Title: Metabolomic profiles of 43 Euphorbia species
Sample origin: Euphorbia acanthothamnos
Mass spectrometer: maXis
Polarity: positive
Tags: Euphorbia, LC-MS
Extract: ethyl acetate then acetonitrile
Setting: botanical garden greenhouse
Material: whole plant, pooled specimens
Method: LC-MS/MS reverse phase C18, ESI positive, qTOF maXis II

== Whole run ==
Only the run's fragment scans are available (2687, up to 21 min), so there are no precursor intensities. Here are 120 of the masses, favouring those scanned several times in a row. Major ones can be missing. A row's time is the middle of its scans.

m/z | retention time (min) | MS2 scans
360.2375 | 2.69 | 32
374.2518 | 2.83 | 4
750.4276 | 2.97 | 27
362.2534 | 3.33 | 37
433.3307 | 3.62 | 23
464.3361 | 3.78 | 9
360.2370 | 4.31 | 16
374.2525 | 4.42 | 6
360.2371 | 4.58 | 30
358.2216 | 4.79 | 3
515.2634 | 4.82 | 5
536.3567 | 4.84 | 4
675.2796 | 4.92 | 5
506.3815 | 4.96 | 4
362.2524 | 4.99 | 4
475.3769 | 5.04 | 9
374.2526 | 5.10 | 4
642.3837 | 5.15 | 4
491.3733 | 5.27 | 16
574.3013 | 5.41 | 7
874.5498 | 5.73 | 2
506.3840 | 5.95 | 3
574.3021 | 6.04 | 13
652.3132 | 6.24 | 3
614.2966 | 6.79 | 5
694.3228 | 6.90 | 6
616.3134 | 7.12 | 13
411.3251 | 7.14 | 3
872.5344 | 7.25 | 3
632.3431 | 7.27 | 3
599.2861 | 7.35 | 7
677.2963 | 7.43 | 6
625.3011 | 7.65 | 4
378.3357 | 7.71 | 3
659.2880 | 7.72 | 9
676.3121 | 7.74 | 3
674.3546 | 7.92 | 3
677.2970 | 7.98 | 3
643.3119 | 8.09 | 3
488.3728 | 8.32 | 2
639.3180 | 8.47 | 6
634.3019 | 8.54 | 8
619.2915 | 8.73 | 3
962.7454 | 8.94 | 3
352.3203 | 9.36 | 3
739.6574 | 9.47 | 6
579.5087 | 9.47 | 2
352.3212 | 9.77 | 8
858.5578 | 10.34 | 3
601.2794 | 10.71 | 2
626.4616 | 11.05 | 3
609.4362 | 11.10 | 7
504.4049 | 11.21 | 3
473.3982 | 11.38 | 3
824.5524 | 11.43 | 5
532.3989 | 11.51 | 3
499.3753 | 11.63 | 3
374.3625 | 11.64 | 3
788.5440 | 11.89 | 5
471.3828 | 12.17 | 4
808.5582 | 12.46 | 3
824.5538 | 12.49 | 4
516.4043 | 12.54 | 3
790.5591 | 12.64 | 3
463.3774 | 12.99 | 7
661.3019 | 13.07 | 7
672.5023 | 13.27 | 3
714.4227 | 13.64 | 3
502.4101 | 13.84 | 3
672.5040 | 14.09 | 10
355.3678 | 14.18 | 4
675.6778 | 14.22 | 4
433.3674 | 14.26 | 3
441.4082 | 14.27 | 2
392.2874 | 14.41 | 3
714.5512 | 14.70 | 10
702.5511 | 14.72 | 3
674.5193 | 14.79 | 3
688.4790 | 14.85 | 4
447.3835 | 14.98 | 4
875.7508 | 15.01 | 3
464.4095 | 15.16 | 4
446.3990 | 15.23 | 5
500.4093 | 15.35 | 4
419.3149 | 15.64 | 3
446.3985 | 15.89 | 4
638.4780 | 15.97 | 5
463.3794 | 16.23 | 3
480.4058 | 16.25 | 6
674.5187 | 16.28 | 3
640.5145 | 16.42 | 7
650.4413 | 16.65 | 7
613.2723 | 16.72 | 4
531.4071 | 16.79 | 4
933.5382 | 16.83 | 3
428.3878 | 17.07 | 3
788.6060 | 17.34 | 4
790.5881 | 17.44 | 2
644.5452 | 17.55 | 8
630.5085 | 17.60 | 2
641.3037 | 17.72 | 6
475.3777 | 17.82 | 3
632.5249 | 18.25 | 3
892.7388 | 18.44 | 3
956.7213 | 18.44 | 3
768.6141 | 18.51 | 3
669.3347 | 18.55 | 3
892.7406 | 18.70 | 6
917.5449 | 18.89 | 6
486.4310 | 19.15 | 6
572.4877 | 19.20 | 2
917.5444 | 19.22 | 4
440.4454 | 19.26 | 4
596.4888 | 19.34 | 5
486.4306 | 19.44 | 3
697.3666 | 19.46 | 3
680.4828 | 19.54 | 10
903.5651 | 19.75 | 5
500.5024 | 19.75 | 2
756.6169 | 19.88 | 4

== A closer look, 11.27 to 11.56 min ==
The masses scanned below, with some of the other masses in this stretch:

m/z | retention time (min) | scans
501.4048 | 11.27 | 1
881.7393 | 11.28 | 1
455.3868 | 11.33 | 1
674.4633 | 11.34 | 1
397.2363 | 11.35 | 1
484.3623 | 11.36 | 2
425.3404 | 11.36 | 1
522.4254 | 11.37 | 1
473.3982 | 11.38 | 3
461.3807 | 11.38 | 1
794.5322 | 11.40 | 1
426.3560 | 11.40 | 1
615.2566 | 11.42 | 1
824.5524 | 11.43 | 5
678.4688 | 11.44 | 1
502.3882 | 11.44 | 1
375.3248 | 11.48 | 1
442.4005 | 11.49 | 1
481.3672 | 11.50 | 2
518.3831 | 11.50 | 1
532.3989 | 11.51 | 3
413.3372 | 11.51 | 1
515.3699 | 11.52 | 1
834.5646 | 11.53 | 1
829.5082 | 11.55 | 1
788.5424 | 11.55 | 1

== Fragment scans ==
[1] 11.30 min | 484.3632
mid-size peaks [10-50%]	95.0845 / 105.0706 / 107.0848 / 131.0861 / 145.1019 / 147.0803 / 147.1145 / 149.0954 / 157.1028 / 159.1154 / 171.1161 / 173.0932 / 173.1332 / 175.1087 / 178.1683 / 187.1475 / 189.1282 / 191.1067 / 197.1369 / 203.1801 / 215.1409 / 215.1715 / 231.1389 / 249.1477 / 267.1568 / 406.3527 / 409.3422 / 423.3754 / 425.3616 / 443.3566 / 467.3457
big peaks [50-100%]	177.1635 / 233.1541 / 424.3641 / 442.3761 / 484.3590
Low-mass fragments fit 171.1161 C13H15+, 159.1154 C12H15+, 149.0954 C10H13O+, 107.0848 C8H11+, 95.0845 C7H11+.

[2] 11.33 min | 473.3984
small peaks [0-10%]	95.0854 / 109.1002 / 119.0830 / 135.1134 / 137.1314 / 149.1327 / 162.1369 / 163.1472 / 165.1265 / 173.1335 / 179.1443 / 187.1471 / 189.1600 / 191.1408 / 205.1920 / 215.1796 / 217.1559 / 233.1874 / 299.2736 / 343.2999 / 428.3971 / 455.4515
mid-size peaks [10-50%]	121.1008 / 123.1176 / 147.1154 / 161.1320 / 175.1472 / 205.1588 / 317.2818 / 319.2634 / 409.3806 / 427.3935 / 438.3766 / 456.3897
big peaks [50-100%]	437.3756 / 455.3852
C31H53O3+; most likely C31H52O3 as [M+H]+. No structure assigned.
Annotated peaks:
  147.1154 = C11H15+
  163.1472 = C12H19+
  165.1265 = C11H17O+
  175.1472 = C13H19+
  187.1471 = C14H19+
  317.2818 = C22H37O+
  409.3806 = C30H49+ loss of CH2O2 + H2O
  437.3756 = C31H49O+ loss of 2 H2O
  455.3852 = C31H51O2+ loss of H2O

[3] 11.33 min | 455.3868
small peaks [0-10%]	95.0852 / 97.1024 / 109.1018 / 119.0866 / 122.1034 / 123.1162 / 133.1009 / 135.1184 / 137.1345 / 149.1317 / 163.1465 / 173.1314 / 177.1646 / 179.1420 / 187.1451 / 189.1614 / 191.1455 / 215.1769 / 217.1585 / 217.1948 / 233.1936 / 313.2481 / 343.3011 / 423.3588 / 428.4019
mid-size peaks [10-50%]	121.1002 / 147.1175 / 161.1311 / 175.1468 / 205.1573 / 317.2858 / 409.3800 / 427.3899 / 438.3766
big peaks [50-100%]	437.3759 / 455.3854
Appears at about the same time as scan 2, and together they fit one molecule, C31H52O3, as [M+H]+ there and [M+H-H2O]+ here. So this ion is probably C31H51O2+.
Annotated peaks:
  95.0852 = C7H11+
  123.1162 = C9H15+
  133.1009 = C10H13+
  149.1317 = C11H17+
  163.1465 = C12H19+
  173.1314 = C13H17+
  175.1468 = C13H19+
  179.1420 = C12H19O+
  205.1573 = C14H21O+
  409.3800 = C30H49+ loss of CH2O2
  423.3588 = C30H47O+ loss of CH4O
  427.3899 = C30H51O+ loss of CO
  437.3759 = C31H49O+ loss of H2O
  455.3854 = precursor

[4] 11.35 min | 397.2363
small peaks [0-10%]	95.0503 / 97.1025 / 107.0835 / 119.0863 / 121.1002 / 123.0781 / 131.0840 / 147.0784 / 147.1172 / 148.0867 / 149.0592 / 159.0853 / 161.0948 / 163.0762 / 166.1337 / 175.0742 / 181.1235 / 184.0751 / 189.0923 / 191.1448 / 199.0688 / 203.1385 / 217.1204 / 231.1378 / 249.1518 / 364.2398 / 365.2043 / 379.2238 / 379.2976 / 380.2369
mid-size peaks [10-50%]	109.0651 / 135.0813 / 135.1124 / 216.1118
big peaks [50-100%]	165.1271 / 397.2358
Tentative composition C25H33O4+.

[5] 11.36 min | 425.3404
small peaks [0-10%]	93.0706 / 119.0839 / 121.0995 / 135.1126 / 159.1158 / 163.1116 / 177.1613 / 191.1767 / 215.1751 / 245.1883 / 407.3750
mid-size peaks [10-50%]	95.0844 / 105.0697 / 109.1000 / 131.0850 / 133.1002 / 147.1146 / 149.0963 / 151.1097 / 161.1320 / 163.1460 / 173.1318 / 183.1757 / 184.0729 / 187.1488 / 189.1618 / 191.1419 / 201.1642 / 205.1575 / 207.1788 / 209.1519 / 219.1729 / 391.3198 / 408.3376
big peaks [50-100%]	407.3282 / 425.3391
Ion formula C29H45O2+; adduct and structure open.
Annotated peaks:
  95.0844 = C7H11+
  105.0697 = C8H9+
  109.1000 = C8H13+
  119.0839 = C9H11+
  131.0850 = C10H11+
  133.1002 = C10H13+
  159.1158 = C12H15+
  163.1116 = C11H15O+
  173.1318 = C13H17+
  189.1618 = C14H21+
  191.1419 = C13H19O+
  205.1575 = C14H21O+
  209.1519 = C13H21O2+
  219.1729 = C15H23O+
  245.1883 = C17H25O+
  407.3282 = C29H43O+ loss of H2O
  408.3376 = C29H44O+•
  425.3391 = precursor

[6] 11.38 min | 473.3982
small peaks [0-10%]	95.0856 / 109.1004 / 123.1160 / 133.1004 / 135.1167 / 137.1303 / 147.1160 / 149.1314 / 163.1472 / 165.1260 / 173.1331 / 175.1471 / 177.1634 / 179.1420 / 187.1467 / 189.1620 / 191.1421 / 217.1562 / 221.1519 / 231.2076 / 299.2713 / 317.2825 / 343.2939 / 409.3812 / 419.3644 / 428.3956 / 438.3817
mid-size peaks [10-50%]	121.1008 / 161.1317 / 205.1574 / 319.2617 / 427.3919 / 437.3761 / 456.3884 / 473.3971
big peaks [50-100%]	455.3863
C31H53O3+; most likely C31H52O3 as [M+H]+. No structure assigned.
Annotated peaks:
  123.1160 = C9H15+
  147.1160 = C11H15+
  149.1314 = C11H17+
  163.1472 = C12H19+
  175.1471 = C13H19+
  179.1420 = C12H19O+
  187.1467 = C14H19+
  189.1620 = C14H21+
  205.1574 = C14H21O+
  317.2825 = C22H37O+
  319.2617 = C21H35O2+
  409.3812 = C30H49+ loss of CH2O2 + H2O
  427.3919 = C30H51O+ loss of CH2O2
  437.3761 = C31H49O+ loss of 2 H2O
  455.3863 = C31H51O2+ loss of H2O
  473.3971 = precursor

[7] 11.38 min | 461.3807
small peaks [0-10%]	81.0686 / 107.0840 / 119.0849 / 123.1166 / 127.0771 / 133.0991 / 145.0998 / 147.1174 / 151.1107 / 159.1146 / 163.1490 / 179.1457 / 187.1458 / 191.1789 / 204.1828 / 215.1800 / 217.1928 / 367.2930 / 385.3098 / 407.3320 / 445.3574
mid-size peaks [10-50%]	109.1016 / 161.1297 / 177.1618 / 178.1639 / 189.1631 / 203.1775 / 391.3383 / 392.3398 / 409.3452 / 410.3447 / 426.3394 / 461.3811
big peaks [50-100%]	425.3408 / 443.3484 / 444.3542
Low-mass fragments fit 151.1107 C10H15O+, 145.0998 C11H13+, 123.1166 C9H15+, 81.0686 C6H9+.

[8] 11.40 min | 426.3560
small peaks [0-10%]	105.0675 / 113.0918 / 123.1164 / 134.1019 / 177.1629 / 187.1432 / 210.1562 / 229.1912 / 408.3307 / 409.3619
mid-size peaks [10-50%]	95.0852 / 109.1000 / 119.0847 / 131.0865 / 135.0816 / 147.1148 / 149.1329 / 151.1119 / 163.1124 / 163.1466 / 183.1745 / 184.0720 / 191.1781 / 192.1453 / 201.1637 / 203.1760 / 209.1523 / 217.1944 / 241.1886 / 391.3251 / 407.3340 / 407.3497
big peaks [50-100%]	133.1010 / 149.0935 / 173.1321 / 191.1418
Tentative composition C25H48NO4+.
Annotated peaks:
  95.0852 = C7H11+
  109.1000 = C8H13+
  119.0847 = C9H11+
  123.1164 = C9H15+
  133.1010 = C10H13+
  163.1466 = C12H19+
  173.1321 = C13H17+
  177.1629 = C13H21+
  191.1418 = C13H19O+
  191.1781 = C14H23+
  209.1523 = C13H21O2+
  217.1944 = C16H25+

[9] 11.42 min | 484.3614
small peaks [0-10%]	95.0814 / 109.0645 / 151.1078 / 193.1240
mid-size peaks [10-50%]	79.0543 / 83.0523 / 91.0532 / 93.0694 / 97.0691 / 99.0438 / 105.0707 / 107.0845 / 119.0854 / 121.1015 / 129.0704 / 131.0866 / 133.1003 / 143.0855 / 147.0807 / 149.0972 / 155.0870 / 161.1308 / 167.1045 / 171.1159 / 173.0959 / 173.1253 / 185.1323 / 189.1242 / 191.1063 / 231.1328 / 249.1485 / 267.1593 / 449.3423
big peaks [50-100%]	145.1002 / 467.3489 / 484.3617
Low-mass fragments fit 171.1159 C13H15+, 145.1002 C11H13+, 133.1003 C10H13+, 119.0854 C9H11+, 109.0645 C7H9O+, 107.0845 C8H11+, 99.0438 C5H7O2+, 93.0694 C7H9+, 91.0532 C7H7+, 79.0543 C6H7+. Often a marker: 91.0532 (benzyl or tropylium); isomers are possible.

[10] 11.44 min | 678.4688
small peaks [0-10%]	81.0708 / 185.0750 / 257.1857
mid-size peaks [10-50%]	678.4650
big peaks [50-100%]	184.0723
Tentative composition C35H69NO9P+. Likely class: Glycerophospholipids.
Annotated peaks:
  184.0723 = C5H15NO4P+
  678.4650 = precursor

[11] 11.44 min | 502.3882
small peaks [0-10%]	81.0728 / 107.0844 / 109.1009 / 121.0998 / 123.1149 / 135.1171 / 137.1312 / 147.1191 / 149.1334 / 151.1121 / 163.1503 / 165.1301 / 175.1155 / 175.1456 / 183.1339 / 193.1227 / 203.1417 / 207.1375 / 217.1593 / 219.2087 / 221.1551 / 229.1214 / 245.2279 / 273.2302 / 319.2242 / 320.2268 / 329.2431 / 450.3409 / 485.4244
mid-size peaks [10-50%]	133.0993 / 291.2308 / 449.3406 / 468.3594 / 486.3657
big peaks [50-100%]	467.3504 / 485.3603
C31H52NO4+; most likely C31H48O4 as [M+NH4]+. No structure assigned.
Annotated peaks:
  207.1375 = C13H19O2+
  291.2308 = C19H31O2+
  319.2242 = C20H31O3+
  467.3504 = C31H47O3+ loss of H2O + NH3
  485.3603 = C31H49O4+ loss of NH3

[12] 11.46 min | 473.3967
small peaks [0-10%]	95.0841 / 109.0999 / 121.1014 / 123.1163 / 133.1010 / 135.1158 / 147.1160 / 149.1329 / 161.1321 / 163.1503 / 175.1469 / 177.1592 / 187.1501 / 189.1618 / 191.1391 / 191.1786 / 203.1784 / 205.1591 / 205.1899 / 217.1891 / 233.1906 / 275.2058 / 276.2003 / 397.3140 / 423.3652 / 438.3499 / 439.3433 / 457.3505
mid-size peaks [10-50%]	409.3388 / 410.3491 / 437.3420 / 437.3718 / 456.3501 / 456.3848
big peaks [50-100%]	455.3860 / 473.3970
Ion formula C31H53O3+; adduct and structure open. A better scan would help confirm this.

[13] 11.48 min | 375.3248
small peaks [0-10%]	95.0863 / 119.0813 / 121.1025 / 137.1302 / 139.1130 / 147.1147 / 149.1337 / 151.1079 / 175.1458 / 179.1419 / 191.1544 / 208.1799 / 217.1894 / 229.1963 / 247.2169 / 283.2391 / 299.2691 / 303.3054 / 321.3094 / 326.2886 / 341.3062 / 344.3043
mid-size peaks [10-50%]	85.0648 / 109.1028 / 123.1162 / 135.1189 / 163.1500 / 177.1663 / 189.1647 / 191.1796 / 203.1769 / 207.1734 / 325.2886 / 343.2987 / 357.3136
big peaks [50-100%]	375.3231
Likely the lipid FA 24:4 methyl ester (C25H42O2, [M+H]+).

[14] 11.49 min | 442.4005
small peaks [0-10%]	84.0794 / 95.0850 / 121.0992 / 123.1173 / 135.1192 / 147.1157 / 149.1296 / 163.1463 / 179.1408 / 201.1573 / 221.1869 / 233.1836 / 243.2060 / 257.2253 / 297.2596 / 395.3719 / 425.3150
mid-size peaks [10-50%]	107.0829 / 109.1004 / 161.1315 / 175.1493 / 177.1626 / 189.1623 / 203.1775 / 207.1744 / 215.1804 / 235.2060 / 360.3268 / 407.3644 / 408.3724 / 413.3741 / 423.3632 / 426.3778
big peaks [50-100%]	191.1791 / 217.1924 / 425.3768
Low-mass fragments fit 147.1157 C11H15+, 109.1004 C8H13+, 95.0850 C7H11+.

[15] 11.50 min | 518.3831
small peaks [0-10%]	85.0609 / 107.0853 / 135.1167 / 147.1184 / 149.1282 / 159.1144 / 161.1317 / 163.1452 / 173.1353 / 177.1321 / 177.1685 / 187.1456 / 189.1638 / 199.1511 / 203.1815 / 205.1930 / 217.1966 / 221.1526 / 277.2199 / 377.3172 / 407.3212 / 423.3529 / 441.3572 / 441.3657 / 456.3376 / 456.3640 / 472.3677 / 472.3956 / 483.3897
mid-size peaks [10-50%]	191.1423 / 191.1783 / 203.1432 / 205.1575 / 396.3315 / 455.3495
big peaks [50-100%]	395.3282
Ion formula C31H52NO5+; adduct and structure open.
Possible structures for C31H48O5 [M+NH4]+ (probability):
  CC(=O)OC1CCC2(C)C(CCC3(C)C2CCC2C4C(C(C)=O)CCC4(C(=O)O)CCC23C)C1(C)C (0.19)
  CC1CCC2(C)CCC3(C)C(=CCC4C5(C)CCC(OC(=O)O)C(C)(C(=O)O)C5CCC43C)C2C1C (0.04)
  something else (0.77)
Annotated peaks:
  191.1423 = C13H19O+
  191.1783 = C14H23+
  205.1575 = C14H21O+
  205.1930 = C15H25+
  395.3282 = C28H43O+
  455.3495 = C30H47O3+ loss of CH5NO2

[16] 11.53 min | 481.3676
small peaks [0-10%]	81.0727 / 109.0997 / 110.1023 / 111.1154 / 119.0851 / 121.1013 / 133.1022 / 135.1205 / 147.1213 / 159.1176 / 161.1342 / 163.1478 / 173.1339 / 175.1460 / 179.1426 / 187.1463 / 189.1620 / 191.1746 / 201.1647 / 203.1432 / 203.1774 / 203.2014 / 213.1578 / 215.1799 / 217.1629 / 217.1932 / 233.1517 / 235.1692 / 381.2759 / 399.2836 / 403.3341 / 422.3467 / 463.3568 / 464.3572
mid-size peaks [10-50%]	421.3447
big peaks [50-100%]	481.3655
Ion formula C32H49O3+; adduct and structure open. A better scan would help confirm this.
Annotated peaks:
  109.0997 = C8H13+
  119.0851 = C9H11+
  163.1478 = C12H19+
  175.1460 = C13H19+
  179.1426 = C12H19O+
  187.1463 = C14H19+
  189.1620 = C14H21+
  217.1932 = C16H25+
  381.2759 = C26H37O2+
  403.3341 = C30H43+ loss of C2H6O3
  421.3447 = C30H45O+ loss of C2H4O2
  481.3655 = precursor

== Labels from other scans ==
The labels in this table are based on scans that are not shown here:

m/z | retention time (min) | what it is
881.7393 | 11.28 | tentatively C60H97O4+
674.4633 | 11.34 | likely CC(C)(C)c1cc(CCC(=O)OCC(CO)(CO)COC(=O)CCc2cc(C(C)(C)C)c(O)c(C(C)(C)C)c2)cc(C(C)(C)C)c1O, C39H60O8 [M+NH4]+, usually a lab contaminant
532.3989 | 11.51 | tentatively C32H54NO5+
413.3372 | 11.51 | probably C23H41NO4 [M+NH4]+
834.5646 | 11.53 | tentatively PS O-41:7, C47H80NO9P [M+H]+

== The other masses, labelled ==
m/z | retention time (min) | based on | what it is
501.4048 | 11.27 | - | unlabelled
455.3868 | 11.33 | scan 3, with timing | probably [M+H-H2O]+ of the molecule that gives 473.3982 (C31H52O3)
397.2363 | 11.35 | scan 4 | tentatively C25H33O4+
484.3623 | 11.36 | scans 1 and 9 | unlabelled
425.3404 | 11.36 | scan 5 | C29H45O2+
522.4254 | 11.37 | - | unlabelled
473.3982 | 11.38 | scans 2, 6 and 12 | probably C31H52O3 [M+H]+
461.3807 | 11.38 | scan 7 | unlabelled
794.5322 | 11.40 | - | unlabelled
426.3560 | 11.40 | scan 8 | tentatively C25H48NO4+
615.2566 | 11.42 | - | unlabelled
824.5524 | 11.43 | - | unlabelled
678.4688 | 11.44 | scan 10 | tentatively C35H69NO9P+
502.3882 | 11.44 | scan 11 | probably C31H48O4 [M+NH4]+
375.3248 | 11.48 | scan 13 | likely FA 24:4 methyl ester, C25H42O2 [M+H]+
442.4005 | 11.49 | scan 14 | unlabelled
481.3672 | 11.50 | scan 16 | probably C32H49O3+
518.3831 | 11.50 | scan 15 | C31H52NO5+
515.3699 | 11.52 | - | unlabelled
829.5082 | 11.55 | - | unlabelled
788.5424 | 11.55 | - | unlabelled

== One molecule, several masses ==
- At 11.38 min, 2 masses probably come from one molecule, C31H52O3: 473.3982 [M+H]+ and 455.3868 [M+H-H2O]+.